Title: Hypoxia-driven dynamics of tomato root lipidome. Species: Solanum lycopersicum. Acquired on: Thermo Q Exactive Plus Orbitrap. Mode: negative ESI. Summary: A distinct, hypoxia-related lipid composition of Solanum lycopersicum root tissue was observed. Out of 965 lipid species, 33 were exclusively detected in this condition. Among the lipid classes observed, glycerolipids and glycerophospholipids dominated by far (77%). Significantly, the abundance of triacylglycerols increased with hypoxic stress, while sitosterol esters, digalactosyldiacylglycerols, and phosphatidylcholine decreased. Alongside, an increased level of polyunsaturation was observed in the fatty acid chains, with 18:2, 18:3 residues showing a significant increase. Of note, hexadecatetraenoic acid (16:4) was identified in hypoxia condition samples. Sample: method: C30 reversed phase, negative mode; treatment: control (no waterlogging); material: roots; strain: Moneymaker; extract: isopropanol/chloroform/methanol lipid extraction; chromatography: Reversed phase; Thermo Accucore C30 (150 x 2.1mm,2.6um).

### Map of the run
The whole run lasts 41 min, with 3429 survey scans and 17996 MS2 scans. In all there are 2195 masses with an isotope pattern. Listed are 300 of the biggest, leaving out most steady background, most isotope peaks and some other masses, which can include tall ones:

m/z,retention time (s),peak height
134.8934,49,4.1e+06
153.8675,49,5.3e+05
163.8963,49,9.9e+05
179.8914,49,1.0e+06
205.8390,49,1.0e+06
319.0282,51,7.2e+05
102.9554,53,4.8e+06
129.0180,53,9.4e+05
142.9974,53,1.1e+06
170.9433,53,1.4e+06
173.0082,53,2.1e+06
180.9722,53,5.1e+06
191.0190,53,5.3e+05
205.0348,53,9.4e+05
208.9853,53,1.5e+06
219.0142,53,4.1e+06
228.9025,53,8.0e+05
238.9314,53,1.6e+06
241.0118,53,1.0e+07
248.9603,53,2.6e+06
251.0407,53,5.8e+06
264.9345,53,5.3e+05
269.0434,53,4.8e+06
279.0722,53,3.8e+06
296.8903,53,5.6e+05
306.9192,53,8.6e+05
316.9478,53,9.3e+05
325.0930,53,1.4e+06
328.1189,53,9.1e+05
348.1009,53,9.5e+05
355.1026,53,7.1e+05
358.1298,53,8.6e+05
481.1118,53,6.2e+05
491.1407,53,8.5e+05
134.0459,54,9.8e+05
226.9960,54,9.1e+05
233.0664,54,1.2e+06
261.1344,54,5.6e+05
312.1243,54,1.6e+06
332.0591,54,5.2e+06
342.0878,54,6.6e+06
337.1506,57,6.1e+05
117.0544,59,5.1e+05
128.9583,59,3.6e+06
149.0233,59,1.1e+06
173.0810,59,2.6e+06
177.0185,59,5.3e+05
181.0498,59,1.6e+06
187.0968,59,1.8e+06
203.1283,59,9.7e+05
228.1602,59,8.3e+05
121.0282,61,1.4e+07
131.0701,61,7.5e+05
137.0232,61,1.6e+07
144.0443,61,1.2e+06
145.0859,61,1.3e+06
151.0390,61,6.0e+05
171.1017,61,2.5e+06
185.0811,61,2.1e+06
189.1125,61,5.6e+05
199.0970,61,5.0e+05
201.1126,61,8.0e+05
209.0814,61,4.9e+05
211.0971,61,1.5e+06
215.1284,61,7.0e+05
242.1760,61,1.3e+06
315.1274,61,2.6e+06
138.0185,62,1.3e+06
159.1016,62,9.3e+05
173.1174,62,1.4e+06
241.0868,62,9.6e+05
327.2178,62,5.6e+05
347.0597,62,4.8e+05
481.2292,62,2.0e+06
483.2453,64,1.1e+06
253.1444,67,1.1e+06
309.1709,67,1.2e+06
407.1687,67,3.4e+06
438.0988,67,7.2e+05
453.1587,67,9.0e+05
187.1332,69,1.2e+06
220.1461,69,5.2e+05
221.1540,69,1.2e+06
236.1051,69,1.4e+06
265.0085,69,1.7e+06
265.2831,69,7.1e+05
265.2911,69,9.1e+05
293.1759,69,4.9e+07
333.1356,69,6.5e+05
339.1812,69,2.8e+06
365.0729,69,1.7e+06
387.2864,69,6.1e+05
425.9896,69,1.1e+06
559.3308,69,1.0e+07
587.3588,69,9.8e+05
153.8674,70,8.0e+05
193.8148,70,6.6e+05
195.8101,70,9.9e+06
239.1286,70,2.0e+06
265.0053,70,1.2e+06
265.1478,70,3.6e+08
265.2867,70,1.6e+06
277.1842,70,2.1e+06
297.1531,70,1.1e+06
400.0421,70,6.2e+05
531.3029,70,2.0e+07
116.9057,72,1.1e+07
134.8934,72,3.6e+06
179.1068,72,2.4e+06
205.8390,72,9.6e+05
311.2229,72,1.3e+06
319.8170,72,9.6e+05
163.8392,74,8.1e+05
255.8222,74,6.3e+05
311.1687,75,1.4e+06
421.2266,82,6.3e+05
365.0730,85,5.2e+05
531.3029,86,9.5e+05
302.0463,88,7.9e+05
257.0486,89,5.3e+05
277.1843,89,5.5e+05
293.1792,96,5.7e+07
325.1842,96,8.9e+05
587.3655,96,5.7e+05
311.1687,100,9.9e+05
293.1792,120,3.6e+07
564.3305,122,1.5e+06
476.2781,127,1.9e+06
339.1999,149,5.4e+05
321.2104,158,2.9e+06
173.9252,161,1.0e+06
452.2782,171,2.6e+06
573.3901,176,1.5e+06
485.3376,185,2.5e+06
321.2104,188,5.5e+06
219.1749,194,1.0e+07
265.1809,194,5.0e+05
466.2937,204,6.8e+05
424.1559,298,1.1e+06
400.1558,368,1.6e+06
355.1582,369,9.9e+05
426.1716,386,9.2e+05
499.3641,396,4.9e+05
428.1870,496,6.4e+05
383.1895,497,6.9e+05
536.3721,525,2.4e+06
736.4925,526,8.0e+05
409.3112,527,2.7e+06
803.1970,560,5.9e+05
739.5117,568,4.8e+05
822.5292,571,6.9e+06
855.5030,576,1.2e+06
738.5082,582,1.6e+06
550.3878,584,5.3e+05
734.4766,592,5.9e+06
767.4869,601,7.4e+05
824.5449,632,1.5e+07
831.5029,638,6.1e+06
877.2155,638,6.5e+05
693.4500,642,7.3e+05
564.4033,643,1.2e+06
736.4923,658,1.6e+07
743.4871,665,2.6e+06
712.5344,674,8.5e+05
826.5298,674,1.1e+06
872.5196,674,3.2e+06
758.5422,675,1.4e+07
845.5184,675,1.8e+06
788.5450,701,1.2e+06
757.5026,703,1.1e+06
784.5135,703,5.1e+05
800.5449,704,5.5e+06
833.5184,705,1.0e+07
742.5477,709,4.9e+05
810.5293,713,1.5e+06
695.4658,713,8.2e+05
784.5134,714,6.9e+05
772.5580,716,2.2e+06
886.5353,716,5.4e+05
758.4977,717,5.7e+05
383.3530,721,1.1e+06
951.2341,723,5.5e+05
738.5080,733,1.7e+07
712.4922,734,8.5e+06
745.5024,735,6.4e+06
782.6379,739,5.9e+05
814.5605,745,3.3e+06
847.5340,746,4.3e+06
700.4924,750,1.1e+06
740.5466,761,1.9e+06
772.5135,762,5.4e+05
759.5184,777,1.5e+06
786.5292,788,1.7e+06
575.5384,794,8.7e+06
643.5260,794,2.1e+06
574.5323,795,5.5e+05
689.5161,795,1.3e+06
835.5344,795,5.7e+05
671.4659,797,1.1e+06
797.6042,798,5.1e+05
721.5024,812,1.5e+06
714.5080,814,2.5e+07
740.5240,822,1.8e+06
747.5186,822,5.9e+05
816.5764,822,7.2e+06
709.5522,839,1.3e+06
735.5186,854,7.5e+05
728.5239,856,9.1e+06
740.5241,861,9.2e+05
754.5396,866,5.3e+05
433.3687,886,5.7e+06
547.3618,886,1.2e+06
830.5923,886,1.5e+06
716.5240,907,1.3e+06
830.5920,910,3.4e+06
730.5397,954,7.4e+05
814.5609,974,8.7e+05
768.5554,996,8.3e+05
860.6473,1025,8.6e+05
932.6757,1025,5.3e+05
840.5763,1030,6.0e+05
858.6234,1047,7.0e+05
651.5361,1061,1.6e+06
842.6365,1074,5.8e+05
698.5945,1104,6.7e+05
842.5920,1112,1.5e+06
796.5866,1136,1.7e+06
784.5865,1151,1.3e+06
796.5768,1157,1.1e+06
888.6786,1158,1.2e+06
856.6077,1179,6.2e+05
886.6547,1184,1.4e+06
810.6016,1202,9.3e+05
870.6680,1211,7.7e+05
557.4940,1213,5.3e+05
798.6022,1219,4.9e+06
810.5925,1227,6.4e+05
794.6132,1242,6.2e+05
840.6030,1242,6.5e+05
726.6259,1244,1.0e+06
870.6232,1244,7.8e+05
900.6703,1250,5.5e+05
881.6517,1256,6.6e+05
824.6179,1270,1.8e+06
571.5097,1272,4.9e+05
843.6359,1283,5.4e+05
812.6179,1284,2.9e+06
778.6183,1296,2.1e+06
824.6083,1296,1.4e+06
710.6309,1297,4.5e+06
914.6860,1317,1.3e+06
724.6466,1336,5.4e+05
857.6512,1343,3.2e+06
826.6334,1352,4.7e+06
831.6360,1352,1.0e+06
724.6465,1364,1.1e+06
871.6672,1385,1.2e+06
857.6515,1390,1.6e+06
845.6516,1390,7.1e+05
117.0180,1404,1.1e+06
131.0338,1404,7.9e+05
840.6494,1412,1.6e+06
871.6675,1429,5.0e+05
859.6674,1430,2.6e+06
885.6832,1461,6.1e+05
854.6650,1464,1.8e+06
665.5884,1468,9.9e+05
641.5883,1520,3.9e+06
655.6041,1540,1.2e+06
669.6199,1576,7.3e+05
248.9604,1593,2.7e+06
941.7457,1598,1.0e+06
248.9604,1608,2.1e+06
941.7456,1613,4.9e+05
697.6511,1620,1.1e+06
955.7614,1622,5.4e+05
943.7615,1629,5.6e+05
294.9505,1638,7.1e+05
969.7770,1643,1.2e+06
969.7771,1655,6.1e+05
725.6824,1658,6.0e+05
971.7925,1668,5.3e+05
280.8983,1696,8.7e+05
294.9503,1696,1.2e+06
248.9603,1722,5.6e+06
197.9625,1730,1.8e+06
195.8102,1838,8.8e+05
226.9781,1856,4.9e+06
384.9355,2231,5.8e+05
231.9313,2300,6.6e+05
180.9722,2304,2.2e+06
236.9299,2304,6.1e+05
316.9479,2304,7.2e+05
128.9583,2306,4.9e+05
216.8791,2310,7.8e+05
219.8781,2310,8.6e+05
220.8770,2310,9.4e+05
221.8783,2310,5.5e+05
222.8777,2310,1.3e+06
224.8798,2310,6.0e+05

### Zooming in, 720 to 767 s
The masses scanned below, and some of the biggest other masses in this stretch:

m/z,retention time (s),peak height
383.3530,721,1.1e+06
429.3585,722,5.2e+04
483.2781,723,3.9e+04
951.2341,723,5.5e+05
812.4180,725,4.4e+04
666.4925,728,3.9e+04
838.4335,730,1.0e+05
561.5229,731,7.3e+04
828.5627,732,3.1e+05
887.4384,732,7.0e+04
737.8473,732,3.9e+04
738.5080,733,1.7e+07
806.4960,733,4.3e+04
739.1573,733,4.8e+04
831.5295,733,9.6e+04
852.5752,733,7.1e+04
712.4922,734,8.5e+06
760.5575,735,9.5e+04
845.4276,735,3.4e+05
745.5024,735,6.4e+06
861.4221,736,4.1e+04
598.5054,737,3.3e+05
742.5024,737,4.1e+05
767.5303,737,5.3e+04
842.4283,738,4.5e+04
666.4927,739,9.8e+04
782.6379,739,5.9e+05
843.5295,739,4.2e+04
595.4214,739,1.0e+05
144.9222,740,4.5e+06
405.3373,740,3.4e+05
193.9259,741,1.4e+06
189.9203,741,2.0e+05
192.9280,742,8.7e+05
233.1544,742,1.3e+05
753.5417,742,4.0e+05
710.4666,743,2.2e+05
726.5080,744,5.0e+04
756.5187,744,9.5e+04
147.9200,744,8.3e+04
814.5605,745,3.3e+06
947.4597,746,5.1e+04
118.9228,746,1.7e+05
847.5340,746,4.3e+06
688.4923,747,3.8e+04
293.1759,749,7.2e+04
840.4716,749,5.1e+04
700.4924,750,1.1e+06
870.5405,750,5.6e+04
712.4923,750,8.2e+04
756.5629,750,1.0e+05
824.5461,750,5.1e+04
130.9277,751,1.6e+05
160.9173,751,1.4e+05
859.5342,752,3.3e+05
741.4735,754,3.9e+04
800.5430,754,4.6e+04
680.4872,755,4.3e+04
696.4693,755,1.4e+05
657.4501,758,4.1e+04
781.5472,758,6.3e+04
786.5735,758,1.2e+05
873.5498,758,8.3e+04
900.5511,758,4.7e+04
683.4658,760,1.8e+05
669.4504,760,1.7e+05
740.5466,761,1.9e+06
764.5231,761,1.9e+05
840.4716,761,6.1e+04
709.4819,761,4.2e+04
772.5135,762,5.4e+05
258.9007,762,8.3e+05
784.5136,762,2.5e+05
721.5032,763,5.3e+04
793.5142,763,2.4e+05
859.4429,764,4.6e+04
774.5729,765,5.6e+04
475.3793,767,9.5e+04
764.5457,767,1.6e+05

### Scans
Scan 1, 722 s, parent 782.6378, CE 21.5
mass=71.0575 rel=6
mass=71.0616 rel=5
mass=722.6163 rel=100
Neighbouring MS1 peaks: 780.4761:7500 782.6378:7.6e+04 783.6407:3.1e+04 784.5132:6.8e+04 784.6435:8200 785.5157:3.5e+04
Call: Neutral losses: C2H4O2 to 722.6163.

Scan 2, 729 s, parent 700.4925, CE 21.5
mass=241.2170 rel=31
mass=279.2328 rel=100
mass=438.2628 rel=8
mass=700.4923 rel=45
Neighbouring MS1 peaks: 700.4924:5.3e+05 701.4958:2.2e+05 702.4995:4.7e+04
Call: phosphatidylethanolamine; PE 15:0_18:2; C38H72NO8P; [M-H]-. Double-bond positions are not determined.

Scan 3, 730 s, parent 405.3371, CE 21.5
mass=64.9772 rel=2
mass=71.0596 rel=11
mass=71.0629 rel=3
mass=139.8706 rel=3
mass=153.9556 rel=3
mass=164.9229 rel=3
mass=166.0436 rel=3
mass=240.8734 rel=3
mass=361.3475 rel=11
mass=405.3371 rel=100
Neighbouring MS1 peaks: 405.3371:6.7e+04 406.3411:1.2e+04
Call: Neutral losses: CO2 to 361.3475. Best ion formula, uncertain: C26H45O3-. A better scan would help confirm this.

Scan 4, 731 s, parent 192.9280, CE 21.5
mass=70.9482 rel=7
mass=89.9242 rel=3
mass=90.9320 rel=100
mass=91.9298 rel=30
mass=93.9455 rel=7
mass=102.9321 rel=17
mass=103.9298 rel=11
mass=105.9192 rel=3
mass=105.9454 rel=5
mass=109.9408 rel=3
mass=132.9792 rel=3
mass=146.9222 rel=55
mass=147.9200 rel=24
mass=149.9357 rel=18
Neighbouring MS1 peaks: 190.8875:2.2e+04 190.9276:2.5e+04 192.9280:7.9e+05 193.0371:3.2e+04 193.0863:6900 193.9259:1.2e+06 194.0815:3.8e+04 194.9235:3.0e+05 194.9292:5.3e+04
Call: Reads as inorganic or metal-containing ion. Confidence 0.80.

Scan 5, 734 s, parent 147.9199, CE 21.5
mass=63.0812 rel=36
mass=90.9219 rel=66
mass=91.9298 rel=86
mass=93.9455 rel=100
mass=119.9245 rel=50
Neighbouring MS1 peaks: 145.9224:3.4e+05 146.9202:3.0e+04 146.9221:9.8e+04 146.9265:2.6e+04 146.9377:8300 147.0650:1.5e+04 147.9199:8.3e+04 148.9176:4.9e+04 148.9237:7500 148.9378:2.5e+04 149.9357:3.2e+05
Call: Reads as inorganic or metal-containing ion. Confidence 0.65.

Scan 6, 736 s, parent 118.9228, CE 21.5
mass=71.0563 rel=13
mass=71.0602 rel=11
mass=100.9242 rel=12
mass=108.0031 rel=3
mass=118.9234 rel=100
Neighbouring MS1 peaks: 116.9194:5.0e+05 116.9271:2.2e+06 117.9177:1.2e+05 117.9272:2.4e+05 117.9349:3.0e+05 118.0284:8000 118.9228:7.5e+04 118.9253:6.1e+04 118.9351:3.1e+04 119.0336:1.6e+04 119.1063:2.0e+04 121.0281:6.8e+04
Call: Reads as inorganic or metal-containing ion. A better scan would help confirm this. Confidence 0.78. The spectrum may be mixed.

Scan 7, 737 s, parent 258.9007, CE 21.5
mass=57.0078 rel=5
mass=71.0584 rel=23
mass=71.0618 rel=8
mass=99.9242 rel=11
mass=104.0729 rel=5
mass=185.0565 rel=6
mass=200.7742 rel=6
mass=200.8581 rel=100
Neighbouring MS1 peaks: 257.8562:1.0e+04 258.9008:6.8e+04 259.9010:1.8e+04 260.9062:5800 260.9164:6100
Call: Reads as inorganic or metal-containing ion. A better scan would help confirm this. Confidence 0.78.

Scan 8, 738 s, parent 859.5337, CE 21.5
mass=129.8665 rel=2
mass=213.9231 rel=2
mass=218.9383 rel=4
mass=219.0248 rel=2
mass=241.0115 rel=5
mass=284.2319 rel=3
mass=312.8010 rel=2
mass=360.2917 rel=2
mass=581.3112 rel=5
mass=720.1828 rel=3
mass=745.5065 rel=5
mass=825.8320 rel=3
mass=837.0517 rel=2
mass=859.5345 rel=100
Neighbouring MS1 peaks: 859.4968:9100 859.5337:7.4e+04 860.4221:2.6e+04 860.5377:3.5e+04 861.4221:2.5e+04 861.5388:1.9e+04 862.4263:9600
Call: Best ion formula, uncertain: C45H80O13P-.

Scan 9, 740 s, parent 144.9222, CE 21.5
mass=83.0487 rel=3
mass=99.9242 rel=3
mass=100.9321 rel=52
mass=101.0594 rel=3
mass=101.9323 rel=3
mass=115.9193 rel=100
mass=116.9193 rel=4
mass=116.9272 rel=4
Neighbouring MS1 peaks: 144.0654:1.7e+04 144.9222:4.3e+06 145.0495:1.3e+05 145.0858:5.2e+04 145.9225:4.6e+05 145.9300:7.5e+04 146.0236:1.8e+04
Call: Reads as inorganic or metal-containing ion. Confidence 0.80.

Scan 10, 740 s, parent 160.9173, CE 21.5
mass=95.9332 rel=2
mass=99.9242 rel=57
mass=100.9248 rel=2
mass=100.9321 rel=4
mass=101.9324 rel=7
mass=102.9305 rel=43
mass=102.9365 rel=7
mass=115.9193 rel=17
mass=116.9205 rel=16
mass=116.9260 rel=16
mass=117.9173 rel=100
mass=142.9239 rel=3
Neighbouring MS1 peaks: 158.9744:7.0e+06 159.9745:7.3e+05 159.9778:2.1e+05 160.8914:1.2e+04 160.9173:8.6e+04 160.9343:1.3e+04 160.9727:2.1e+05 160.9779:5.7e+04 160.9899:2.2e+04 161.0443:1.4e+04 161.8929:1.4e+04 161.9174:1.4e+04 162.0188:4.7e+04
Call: Reads as inorganic or metal-containing ion. Confidence 0.80. The spectrum may be mixed.

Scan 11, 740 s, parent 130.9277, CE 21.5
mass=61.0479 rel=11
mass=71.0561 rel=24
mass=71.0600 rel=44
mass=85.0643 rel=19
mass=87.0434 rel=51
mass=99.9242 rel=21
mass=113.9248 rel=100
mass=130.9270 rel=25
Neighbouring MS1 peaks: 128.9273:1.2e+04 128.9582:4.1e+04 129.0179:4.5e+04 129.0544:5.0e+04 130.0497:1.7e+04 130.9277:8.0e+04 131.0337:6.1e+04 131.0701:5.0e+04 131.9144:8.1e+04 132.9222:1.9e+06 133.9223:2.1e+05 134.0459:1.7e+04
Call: Reads as inorganic or metal-containing ion. Confidence 0.80. The spectrum may be mixed.

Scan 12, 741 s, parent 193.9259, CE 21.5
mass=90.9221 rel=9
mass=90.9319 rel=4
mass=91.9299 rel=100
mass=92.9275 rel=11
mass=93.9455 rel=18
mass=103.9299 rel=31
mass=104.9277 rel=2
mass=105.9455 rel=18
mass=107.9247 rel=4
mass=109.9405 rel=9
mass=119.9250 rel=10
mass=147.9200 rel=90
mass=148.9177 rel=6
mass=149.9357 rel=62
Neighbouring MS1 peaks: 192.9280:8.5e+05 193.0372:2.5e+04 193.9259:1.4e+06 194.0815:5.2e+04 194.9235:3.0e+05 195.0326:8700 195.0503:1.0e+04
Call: Reads as inorganic or metal-containing ion. Confidence 0.80.

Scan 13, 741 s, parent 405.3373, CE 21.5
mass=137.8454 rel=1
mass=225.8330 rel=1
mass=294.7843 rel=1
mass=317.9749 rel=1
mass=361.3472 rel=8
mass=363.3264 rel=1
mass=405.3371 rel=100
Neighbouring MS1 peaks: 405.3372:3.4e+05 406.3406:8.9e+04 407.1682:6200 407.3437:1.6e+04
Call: The ion is C26H45O3-. Confidence 0.93.

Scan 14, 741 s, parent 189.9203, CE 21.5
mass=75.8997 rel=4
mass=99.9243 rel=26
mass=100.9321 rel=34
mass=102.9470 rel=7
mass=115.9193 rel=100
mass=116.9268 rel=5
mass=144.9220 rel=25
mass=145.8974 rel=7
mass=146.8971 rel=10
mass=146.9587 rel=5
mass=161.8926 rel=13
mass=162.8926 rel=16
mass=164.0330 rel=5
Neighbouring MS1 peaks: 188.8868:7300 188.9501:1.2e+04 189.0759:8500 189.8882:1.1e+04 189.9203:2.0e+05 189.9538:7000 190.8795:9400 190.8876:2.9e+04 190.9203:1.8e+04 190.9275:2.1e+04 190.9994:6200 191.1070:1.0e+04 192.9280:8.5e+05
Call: Reads as inorganic or metal-containing ion. Confidence 0.80.

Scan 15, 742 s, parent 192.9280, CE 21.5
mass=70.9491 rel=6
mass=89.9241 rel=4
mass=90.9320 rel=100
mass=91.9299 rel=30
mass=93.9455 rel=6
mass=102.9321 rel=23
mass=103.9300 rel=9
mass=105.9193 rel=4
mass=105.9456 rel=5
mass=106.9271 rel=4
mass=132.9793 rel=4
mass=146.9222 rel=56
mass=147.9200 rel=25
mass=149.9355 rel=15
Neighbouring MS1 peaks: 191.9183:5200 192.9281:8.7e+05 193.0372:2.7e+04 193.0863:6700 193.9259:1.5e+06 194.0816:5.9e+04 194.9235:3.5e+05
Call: Reads as inorganic or metal-containing ion. Confidence 0.80.

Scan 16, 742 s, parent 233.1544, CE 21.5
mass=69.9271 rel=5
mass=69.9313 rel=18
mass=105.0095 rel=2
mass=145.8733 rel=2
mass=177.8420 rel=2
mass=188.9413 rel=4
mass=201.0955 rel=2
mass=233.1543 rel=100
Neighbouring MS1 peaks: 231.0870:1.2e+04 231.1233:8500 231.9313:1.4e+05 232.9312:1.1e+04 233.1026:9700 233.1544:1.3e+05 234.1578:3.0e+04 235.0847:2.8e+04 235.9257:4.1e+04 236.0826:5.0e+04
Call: Best ion formula, uncertain: C15H21O2-. A better scan would help confirm this.

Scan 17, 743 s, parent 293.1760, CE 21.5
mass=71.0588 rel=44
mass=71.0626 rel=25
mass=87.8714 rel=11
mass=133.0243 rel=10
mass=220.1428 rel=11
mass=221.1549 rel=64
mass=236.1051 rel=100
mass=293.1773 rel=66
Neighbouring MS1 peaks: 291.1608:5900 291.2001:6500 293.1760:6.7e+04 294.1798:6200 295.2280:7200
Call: The ion is C17H25O4-. Confidence 0.95.

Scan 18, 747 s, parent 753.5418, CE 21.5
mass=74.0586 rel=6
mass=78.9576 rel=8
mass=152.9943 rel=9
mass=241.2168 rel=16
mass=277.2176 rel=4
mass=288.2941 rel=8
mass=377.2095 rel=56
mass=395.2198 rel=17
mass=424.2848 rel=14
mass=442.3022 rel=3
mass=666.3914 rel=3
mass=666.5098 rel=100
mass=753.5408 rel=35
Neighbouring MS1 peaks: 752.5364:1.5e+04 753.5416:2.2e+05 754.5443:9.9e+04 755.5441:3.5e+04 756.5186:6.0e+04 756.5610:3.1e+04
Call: Candidate ion formulas, none certain: C38H78N2O10P- 0.08.

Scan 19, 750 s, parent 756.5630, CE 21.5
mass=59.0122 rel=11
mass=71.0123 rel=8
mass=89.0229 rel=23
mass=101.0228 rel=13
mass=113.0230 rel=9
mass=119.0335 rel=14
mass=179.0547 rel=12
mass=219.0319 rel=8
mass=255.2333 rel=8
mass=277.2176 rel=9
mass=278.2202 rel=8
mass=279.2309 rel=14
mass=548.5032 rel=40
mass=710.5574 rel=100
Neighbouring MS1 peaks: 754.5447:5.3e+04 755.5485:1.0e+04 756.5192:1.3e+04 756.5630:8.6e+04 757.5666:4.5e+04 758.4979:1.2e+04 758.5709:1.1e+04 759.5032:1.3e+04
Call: The ion is C42H78NO10-. Confidence 0.98.

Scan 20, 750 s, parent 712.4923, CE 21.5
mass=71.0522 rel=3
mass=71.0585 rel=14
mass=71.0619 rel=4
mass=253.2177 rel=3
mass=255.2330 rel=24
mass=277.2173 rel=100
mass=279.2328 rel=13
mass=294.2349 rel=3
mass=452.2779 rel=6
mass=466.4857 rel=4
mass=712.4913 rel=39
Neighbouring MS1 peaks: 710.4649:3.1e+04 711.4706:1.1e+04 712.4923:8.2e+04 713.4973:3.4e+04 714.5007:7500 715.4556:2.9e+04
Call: Likely formula C39H72NO8P ([M-H]-, ion C39H71NO8P-). Confidence 0.95.

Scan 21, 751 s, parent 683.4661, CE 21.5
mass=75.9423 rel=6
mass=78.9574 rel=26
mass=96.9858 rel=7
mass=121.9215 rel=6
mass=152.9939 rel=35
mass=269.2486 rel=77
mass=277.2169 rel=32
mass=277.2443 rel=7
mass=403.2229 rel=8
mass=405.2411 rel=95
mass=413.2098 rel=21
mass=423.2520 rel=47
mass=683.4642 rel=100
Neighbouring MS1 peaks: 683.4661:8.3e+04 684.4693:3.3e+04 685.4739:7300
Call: The ion is C38H68O8P-. Confidence 1.00.

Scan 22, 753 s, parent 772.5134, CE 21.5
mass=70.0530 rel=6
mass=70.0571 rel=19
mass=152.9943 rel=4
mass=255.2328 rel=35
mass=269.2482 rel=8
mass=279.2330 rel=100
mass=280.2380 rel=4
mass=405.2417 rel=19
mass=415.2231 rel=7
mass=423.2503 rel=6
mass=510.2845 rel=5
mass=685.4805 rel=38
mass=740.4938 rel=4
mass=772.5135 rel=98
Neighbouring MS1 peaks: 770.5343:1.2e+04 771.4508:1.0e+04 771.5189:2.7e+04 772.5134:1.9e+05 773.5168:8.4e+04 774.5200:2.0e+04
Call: The fragments point to phosphatidylserine: PS 17:0_18:2, C41H76NO10P, [M-H]-.

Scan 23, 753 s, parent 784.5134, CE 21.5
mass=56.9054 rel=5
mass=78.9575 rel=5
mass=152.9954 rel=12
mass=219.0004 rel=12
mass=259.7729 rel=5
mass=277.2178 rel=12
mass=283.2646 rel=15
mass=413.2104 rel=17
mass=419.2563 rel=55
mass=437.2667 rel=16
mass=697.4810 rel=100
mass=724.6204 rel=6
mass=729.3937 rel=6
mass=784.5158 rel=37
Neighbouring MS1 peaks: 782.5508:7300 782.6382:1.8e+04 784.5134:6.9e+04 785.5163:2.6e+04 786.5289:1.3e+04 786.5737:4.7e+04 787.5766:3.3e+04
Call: The ion is C42H75NO10P-. Confidence 1.00. Class: Glycerophospholipids.

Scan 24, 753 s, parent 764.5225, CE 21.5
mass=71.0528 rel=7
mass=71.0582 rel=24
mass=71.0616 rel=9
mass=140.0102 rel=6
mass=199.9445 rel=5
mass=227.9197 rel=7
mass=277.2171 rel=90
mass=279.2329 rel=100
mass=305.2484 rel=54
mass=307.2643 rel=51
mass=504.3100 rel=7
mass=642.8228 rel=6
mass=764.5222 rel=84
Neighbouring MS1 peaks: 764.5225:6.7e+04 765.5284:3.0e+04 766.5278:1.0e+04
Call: Likely formula C43H76NO8P ([M-H]-, ion C43H75NO8P-). Confidence 0.98.

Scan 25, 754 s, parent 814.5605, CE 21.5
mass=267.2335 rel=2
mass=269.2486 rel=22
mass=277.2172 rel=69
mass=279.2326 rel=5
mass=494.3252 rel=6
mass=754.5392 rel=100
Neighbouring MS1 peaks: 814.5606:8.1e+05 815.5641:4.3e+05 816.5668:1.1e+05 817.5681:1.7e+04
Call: The fragments point to phosphatidylcholine: PC 17:0_18:3, C43H80NO8P, [M+HCOO]-.

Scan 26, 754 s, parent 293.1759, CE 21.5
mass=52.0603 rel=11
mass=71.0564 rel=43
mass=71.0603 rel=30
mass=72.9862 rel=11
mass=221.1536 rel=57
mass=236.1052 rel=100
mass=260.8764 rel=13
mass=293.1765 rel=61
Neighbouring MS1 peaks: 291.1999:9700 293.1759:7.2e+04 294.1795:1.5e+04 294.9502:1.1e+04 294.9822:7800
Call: The ion is C17H25O4-. Confidence 0.95.

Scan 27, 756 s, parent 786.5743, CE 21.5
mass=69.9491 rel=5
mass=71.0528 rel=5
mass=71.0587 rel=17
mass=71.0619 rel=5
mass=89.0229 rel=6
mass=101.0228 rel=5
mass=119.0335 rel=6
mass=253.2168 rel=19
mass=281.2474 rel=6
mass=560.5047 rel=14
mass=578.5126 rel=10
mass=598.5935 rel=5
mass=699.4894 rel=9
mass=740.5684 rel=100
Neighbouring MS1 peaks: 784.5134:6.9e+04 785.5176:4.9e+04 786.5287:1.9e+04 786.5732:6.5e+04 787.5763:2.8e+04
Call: The ion is C43H80NO11-. Confidence 1.00. Class: Sphingolipids.

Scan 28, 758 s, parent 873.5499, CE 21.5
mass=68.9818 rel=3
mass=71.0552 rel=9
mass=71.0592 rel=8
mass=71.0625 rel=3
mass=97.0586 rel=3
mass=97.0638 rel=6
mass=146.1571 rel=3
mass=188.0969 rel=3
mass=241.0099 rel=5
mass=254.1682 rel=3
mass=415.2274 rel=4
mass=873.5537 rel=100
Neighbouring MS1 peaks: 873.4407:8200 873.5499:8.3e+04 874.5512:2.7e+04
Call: Best ion formula, uncertain: C46H82O13P-.

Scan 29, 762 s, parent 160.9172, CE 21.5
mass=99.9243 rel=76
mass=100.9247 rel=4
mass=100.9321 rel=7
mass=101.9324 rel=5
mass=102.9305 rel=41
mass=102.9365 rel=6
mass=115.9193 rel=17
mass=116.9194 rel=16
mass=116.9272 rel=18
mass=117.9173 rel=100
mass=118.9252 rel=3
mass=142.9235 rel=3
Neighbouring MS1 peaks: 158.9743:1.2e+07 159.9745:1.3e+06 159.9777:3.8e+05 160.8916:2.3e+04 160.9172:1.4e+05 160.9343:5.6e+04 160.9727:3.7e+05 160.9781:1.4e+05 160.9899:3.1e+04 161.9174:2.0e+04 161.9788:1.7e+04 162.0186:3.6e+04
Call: Reads as inorganic or metal-containing ion. Confidence 0.80. The spectrum may be mixed.

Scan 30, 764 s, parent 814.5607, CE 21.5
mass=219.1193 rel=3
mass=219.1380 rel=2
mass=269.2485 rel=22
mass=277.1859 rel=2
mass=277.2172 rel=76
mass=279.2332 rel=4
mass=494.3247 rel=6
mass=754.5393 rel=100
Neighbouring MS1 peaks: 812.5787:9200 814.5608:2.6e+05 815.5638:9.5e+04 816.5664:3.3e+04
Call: The fragments point to phosphatidylcholine: PC 17:0_18:3, C43H80NO8P, [M+HCOO]-.

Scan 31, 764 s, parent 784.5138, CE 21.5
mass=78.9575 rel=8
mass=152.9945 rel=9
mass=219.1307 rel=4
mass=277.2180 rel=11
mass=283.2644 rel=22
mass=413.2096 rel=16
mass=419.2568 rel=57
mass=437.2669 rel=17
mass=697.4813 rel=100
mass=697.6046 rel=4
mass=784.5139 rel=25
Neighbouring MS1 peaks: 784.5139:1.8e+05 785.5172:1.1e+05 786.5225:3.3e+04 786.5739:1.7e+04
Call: Lipid: PS 18:0_18:3 (C42H76NO10P, [M-H]-).

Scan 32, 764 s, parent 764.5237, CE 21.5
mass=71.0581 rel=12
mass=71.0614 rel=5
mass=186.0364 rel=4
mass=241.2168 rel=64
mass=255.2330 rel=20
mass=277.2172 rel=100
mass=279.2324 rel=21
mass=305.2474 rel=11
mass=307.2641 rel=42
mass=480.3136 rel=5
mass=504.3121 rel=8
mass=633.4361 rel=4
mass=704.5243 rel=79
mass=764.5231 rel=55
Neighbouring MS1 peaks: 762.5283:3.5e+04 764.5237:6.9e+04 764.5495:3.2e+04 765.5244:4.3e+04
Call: Likely formula C43H76NO8P ([M-H]-, ion C43H75NO8P-). Confidence 0.92.

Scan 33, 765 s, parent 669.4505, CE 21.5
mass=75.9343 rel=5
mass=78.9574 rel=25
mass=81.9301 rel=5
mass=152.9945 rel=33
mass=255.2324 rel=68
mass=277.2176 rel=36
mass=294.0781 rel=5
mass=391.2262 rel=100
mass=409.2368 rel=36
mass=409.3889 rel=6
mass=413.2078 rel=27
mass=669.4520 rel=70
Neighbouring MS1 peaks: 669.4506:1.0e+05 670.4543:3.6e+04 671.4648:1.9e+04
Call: Lipid: PA 16:0_18:3 (C37H67O8P, [M-H]-).

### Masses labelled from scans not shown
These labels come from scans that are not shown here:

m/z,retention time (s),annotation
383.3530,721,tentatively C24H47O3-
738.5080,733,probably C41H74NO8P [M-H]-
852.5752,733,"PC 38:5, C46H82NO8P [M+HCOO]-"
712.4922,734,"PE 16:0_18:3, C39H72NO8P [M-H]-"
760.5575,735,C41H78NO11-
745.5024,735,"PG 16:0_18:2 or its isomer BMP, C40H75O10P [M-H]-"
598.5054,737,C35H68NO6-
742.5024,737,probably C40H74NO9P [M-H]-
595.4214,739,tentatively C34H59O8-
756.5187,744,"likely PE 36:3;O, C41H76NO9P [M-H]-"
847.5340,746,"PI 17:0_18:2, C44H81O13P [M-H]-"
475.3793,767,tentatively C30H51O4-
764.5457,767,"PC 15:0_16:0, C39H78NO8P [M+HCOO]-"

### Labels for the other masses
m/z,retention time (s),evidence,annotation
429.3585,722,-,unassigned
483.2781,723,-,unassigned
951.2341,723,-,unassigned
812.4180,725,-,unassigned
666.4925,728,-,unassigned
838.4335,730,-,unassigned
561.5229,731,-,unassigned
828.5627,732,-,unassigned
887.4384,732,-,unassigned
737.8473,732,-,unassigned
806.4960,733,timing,probably [M-H+HCOONa]- of the molecule that gives 738.5080 (C41H74NO8P)
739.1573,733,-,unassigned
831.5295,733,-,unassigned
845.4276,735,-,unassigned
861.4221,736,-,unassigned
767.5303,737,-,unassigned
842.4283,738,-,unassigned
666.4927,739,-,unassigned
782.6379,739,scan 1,unassigned
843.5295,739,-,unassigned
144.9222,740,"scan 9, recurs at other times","probably an inorganic or metal-containing ion (perhaps background, or a peak's tail)"
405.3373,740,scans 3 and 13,tentatively C26H45O3-
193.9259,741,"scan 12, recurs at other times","probably an inorganic or metal-containing ion (perhaps background, or a peak's tail)"
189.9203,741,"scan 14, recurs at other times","probably an inorganic or metal-containing ion (perhaps background, or a peak's tail)"
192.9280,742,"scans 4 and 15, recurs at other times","probably an inorganic or metal-containing ion (perhaps background, or a peak's tail)"
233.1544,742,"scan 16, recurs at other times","tentatively C15H21O2- (perhaps background, or a peak's tail)"
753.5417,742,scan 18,unassigned
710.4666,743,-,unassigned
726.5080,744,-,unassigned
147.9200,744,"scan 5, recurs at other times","probably an inorganic or metal-containing ion (perhaps background, or a peak's tail)"
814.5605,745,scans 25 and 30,"PC 17:0_18:3, C43H80NO8P [M+HCOO]-"
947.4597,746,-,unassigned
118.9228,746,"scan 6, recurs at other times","probably an inorganic or metal-containing ion (perhaps background, or a peak's tail)"
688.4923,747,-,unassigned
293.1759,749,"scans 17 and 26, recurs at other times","C17H25O4- (perhaps background, or a peak's tail)"
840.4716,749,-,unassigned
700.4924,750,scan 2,"PE 15:0_18:2, C38H72NO8P [M-H]-"
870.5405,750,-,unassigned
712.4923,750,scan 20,probably C39H72NO8P [M-H]-
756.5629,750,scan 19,C42H78NO10-
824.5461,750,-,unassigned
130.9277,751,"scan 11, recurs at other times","probably an inorganic or metal-containing ion (perhaps background, or a peak's tail)"
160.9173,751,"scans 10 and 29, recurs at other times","probably an inorganic or metal-containing ion (perhaps background, or a peak's tail)"
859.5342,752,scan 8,tentatively C45H80O13P-
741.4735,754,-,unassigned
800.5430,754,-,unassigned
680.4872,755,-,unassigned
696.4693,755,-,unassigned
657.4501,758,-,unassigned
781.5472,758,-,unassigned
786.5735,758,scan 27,C43H80NO11-
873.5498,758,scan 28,tentatively C46H82O13P-
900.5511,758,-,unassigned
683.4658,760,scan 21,C38H68O8P-
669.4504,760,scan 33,"PA 16:0_18:3, C37H67O8P [M-H]-"
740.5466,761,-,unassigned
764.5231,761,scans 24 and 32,probably C43H76NO8P [M-H]-
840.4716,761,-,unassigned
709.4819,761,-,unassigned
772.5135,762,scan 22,"PS 17:0_18:2, C41H76NO10P [M-H]-"
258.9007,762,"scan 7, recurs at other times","probably an inorganic or metal-containing ion (perhaps background, or a peak's tail)"
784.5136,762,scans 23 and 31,"PS 18:0_18:3, C42H76NO10P [M-H]-"
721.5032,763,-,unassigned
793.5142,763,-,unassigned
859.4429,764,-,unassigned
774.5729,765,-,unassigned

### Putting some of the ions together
- At 733 s, 2 masses probably come from one molecule, C41H74NO8P: 738.5080 [M-H]- and 806.4960 [M-H+HCOONa]-.